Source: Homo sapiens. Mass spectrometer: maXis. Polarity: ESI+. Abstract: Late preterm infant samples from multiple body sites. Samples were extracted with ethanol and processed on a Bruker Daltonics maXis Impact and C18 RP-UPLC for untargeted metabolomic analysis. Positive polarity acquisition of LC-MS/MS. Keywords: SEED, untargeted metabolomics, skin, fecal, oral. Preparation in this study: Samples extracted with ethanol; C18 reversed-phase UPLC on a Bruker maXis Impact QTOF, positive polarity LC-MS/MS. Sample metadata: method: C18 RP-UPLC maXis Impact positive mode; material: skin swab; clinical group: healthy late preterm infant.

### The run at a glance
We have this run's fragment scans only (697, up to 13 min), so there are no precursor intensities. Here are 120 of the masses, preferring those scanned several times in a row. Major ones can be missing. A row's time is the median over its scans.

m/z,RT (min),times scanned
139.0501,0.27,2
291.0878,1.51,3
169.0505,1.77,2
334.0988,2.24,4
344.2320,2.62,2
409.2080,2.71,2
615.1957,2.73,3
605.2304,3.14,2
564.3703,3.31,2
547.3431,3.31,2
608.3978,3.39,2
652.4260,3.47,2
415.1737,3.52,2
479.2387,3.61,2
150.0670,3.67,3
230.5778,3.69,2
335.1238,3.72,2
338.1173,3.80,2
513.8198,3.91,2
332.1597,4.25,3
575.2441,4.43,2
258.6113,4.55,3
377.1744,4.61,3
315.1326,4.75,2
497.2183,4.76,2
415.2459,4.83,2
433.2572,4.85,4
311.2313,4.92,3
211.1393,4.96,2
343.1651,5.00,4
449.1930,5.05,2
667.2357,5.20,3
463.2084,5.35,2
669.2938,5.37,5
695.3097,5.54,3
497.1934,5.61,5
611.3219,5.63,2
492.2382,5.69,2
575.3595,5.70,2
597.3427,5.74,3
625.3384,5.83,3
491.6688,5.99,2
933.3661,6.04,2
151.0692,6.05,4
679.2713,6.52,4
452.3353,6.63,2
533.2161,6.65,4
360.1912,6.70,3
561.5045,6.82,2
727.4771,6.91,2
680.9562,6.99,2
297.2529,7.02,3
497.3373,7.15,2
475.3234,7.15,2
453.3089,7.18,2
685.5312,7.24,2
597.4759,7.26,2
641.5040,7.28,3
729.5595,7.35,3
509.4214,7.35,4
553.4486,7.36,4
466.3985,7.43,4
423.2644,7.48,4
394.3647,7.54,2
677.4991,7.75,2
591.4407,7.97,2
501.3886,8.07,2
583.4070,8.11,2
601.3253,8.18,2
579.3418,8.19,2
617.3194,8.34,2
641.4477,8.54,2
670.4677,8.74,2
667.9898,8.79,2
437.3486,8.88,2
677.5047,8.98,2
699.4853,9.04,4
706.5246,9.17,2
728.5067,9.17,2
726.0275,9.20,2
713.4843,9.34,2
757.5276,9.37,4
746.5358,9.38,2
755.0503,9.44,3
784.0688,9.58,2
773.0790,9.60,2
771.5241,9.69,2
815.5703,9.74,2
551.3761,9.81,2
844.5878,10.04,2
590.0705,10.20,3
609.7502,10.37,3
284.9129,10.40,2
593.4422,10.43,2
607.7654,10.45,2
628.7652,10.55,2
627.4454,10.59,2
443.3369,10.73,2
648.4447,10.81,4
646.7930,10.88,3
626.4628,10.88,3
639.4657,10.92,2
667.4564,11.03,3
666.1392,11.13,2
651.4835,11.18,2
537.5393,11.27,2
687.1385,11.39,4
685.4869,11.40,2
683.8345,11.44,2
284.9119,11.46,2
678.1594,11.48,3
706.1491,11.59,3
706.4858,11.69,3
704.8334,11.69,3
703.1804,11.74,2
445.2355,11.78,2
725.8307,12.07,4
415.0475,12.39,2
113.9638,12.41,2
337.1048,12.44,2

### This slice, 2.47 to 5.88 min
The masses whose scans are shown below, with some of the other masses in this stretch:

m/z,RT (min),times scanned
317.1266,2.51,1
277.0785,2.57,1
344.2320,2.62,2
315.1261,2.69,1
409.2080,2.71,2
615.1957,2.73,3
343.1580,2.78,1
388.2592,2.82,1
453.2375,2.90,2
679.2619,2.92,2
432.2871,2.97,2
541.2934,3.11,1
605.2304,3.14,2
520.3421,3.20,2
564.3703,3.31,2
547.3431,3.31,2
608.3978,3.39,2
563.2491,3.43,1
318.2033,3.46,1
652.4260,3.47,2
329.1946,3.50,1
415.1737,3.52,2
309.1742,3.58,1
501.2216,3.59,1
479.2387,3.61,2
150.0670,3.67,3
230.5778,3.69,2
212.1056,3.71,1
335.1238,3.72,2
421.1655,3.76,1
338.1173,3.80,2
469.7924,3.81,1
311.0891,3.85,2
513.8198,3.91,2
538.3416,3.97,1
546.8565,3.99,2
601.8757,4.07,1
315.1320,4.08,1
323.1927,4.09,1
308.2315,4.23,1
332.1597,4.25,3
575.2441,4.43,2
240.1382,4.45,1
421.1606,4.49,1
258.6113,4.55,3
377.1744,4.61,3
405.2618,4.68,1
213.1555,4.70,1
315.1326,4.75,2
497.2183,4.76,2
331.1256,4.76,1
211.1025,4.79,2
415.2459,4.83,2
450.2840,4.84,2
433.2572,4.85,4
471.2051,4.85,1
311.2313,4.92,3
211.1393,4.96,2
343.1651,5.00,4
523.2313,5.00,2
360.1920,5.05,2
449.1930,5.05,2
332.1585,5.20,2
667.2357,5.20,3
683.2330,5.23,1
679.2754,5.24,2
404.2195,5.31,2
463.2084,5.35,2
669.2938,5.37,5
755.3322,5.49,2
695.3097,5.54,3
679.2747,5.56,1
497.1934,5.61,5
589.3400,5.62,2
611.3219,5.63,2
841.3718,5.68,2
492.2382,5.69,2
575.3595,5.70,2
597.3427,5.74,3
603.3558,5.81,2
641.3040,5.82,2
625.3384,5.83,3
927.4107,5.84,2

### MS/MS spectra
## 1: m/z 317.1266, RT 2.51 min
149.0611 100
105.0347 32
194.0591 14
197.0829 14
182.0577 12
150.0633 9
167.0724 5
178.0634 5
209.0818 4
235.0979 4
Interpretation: Likely Diethylene glycol dibenzoate, O=C(OCCOCCOC(=O)c1ccccc1)c1ccccc1 (C18H18O5, [M+H]+). What was isolated is the M+2 isotope of that ion.

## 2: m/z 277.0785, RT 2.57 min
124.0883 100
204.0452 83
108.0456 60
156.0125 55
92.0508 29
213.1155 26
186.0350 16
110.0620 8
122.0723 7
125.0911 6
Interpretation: Likely formula C12H12N4O2S ([M+H]+, ion C12H13N4O2S+). Likely class: Benzene and substituted derivatives.
Peaks: 92.0508 C6H6N+; 108.0456 C6H6NO+; 110.0620 C6H8NO+; 122.0723 C6H8N3+; 156.0125 C6H6NO2S+; 186.0350 C6H8N3O2S+ (loss of C6H5N); 213.1155 C12H13N4+ (loss of O2S)

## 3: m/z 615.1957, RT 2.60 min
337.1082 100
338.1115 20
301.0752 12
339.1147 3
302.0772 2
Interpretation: Tentative composition C26H40NaO11S2+. This ion alone may not settle the call.

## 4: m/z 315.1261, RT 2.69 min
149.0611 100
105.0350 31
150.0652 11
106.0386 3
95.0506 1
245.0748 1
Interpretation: [M+H]+ of C18H18O5; probably Diethylene glycol dibenzoate, O=C(OCCOCCOC(=O)c1ccccc1)c1ccccc1 or a near isomer.
Candidates for C18H18O5 [M+H]+, with the chance of each: Diethylene glycol dibenzoate, O=C(OCCOCCOC(=O)c1ccccc1)c1ccccc1 (48%); none of these (52%)
Peaks: 105.0350 C7H5O+; 149.0611 C9H9O2+

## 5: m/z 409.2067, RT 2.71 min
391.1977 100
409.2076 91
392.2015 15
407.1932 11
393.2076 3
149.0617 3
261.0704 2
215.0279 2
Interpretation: Mass differences fit H2O to 391.1977. Ranked ion formulas (unconfirmed): C23H26FN4O2+ 0.50. If right, neutral C23H25FN4O2, [M+H]+. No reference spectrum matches.

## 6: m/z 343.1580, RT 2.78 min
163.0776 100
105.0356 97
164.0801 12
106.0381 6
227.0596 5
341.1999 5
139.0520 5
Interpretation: Composition C20H23O5+; not identified further. This scan alone may not settle the call. Much of the strong signal is not assigned to this ion.

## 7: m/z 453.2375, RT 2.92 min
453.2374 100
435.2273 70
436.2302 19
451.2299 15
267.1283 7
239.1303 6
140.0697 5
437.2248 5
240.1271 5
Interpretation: Likely formula C19H34N4O7 ([M+Na]+, ion C19H34N4NaO7+). This ion alone may not settle the call.
Peaks: 267.1283 C8H19N4O6+; 435.2273 C19H32N4NaO6+ (loss of H2O)

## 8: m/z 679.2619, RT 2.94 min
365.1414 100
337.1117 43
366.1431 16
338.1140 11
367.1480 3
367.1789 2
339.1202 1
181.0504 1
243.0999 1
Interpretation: Ranked ion formulas (unconfirmed): C33H43O15+ 0.43. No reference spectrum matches.

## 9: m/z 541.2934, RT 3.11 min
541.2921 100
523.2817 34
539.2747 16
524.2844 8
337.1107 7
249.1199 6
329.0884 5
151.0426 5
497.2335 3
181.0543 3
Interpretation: Mass differences fit H2O to 523.2817. Ranked ion formulas (unconfirmed): C30H41N2O7+ 0.37. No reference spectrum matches.

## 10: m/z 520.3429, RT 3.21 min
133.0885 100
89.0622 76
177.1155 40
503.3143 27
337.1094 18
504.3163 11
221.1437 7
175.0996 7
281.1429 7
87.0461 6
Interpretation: Mass differences fit NH3 to 503.3143. Low-mass fragments fit 87.0461 C4H7O2+. No formula scored well. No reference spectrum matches.

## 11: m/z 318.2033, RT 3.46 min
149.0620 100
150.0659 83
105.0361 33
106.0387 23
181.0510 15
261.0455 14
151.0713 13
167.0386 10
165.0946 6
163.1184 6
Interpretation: Tentative composition C19H28NO3+. This scan alone may not settle the call. Much of the strong signal is not assigned to this ion.

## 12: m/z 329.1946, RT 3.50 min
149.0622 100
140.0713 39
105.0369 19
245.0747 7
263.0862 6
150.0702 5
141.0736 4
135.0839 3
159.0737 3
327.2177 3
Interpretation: Tentative composition C17H29O6+. This ion alone may not settle the call. Much of the strong signal is not assigned to this ion.

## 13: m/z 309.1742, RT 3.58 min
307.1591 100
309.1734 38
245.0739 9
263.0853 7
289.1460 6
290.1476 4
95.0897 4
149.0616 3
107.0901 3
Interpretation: Ranked ion formulas (unconfirmed): C14H29O5S+ 0.40. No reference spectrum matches.

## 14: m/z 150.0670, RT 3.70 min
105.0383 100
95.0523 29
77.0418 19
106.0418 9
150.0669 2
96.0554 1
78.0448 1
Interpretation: Likely formula C7H7N3O ([M+H]+, ion C7H8N3O+). Much of the strong signal is not assigned to this ion.

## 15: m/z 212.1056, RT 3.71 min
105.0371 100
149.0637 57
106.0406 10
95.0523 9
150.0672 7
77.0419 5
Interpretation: Ranked ion formulas (unconfirmed): C6H18N3O3S+ 0.31. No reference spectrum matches.

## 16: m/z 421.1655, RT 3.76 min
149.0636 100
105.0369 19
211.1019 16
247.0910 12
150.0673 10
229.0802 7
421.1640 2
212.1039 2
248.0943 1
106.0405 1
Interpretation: Ranked ion formulas (unconfirmed): C17H29N2O8S+ 0.08. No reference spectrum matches.

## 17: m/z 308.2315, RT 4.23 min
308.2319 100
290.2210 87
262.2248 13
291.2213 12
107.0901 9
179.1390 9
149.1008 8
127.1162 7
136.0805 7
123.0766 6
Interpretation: Mass differences fit H2O to 290.2210, CH2O2 to 262.2248. Ranked ion formulas (unconfirmed): C17H30N3O2+ 0.40. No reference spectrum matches.

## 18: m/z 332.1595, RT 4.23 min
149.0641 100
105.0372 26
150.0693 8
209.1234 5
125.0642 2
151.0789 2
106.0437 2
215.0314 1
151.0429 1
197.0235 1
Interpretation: Tentative composition C16H27ClNO4+. This scan alone may not settle the call. Much of the strong signal is not assigned to this ion.

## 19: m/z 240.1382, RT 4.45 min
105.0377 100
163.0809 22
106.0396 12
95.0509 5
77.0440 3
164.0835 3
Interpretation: Low-mass fragments fit 95.0509 C6H7O+. Ranked ion formulas (unconfirmed): C8H22N3O3S+ 0.47. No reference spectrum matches.

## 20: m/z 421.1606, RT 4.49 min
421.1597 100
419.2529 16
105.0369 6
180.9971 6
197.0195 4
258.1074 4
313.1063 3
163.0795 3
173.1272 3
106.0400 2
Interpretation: Tentative composition C23H26NaO6+. This ion alone may not settle the call.

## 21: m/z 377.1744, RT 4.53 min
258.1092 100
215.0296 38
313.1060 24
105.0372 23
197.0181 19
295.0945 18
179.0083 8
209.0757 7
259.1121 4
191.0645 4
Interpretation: Ranked ion formulas (unconfirmed): C16H29N2O6S+ 0.13. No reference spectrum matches.

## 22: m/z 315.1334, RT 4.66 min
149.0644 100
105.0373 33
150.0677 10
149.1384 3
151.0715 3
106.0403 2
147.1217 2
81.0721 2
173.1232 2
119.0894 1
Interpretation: Tentative composition C17H19N2O4+. This scan alone may not settle the call. Much of the strong signal is not assigned to this ion.

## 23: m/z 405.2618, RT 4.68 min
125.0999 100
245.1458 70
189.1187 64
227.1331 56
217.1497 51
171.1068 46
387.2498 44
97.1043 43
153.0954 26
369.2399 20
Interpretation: Tentative composition C24H37O5+. This scan alone may not settle the call. Much of the strong signal is not assigned to this ion.

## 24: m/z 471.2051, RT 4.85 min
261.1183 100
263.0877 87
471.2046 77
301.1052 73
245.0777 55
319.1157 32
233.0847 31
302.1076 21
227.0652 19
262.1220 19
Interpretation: Tentative composition C24H32NaO8+. This scan alone may not settle the call.
Peaks: 245.0777 C12H14NaO4+; 263.0877 C12H16NaO5+; 471.2046 C24H32NaO8+ precursor

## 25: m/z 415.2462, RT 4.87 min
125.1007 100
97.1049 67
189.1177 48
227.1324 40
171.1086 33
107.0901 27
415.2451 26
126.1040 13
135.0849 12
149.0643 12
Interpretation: Tentative composition C23H36NaO5+. This ion alone may not settle the call. Much of the strong signal is not assigned to this ion.

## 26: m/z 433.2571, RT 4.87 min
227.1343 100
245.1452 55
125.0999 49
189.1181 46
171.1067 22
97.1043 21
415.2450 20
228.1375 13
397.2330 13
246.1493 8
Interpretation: Mass differences fit H2O to 415.2450, 2 H2O to 397.2330. No formula scored well. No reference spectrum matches.

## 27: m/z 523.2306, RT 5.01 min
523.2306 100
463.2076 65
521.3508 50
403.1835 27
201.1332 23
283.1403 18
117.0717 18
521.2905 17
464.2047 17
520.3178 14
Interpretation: Mass differences fit C2H4O2 to 463.2076. No formula scored well. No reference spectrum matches.

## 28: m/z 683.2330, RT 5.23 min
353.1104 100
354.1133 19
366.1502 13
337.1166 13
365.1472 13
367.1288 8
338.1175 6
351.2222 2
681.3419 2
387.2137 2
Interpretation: Ranked ion formulas (unconfirmed): C28H44O17P+ 0.13. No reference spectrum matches.

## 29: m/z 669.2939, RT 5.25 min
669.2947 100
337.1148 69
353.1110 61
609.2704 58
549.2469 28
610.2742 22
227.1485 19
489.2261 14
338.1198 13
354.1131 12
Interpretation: Mass differences fit C2H4O2 to 609.2704, C6H12O6 to 489.2261. No formula scored well. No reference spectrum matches.

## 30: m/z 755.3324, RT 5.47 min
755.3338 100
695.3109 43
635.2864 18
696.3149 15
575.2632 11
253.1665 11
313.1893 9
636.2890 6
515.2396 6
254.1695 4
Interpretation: Mass differences fit C2H4O2 to 695.3109, C6H12O6 to 575.2632. No formula scored well. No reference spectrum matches.

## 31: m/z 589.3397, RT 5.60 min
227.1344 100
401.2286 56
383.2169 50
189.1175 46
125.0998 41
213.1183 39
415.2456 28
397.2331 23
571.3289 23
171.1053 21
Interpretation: Mass differences fit H2O to 571.3289. No formula scored well. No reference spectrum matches.

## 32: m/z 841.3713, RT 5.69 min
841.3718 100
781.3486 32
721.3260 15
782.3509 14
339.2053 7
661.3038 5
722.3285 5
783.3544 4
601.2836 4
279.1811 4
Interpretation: Mass differences fit C2H4O2 to 781.3486, C6H12O6 to 661.3038. No formula scored well. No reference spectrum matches.

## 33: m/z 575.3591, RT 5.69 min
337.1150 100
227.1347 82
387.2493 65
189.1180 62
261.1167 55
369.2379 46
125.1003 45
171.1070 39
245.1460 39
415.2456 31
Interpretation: No formula scored well. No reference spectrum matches.

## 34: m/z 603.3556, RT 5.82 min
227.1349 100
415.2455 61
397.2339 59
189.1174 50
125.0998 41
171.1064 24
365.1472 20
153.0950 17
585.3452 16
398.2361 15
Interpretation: Mass differences fit H2O to 585.3452. No formula scored well. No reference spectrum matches.

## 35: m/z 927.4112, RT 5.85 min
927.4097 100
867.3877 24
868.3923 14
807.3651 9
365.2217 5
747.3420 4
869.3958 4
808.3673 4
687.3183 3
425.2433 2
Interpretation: Mass differences fit C2H4O2 to 867.3877, C6H12O6 to 747.3420. No formula scored well. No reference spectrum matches.

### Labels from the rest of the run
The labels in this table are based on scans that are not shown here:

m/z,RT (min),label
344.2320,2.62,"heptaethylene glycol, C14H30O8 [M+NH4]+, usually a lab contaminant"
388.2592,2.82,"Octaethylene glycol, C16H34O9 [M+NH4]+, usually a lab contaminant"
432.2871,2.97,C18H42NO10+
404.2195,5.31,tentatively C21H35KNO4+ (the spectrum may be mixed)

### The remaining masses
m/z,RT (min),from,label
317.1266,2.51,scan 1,perhaps an isotope peak of C18H19O5+
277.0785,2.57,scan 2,probably C12H12N4O2S [M+H]+
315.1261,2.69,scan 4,"likely Diethylene glycol dibenzoate or an isomer, C18H18O5 [M+H]+, usually a lab contaminant"
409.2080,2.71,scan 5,unknown
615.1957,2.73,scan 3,tentatively C26H40NaO11S2+
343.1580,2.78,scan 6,probably C20H23O5+ (the spectrum may be mixed)
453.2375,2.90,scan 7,probably C19H34N4O7 [M+Na]+
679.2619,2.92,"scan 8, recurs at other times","unknown (perhaps background, or a peak's tail)"
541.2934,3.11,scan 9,unknown
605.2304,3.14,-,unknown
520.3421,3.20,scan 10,unknown
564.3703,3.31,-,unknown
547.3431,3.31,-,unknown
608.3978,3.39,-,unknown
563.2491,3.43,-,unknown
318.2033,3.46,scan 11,tentatively C19H28NO3+ (the spectrum may be mixed)
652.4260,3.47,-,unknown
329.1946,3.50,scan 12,tentatively C17H29O6+ (the spectrum may be mixed)
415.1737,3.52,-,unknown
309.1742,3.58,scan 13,unknown
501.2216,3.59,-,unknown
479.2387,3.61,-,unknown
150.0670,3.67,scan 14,probably C7H7N3O [M+H]+ (the spectrum may be mixed)
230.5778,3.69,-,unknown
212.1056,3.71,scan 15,unknown
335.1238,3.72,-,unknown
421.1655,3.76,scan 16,unknown
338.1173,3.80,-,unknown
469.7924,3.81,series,"probably an ethoxylated polymer, in a series 44.026 Da apart in neutral mass"
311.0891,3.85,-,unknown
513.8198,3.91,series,"probably an ethoxylated polymer, in a series 44.026 Da apart in neutral mass"
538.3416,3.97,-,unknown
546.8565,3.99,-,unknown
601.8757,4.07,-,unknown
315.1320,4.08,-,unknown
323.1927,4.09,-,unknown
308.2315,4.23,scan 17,unknown
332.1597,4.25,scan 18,tentatively C16H27ClNO4+ (the spectrum may be mixed)
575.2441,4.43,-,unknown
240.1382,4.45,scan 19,unknown
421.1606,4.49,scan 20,tentatively C23H26NaO6+
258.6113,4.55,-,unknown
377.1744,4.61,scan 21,unknown
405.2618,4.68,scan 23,tentatively C24H37O5+ (the spectrum may be mixed)
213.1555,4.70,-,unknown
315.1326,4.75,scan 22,tentatively C17H19N2O4+ (the spectrum may be mixed)
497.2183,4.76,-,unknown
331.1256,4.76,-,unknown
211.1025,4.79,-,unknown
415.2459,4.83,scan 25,tentatively C23H36NaO5+ (the spectrum may be mixed)
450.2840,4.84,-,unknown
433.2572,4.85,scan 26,unknown
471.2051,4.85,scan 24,tentatively C24H32NaO8+
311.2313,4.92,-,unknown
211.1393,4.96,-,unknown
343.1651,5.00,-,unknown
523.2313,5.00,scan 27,unknown
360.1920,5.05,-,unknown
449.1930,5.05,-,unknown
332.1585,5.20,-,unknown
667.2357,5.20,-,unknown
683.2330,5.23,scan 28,unknown
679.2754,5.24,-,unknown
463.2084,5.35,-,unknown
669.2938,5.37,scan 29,unknown
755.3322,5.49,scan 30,unknown
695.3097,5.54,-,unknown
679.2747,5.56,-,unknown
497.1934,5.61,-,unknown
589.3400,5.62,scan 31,unknown
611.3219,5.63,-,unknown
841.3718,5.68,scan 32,unknown
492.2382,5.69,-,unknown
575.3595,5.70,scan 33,unknown
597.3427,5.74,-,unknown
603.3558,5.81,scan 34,unknown
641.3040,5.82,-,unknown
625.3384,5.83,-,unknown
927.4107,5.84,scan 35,unknown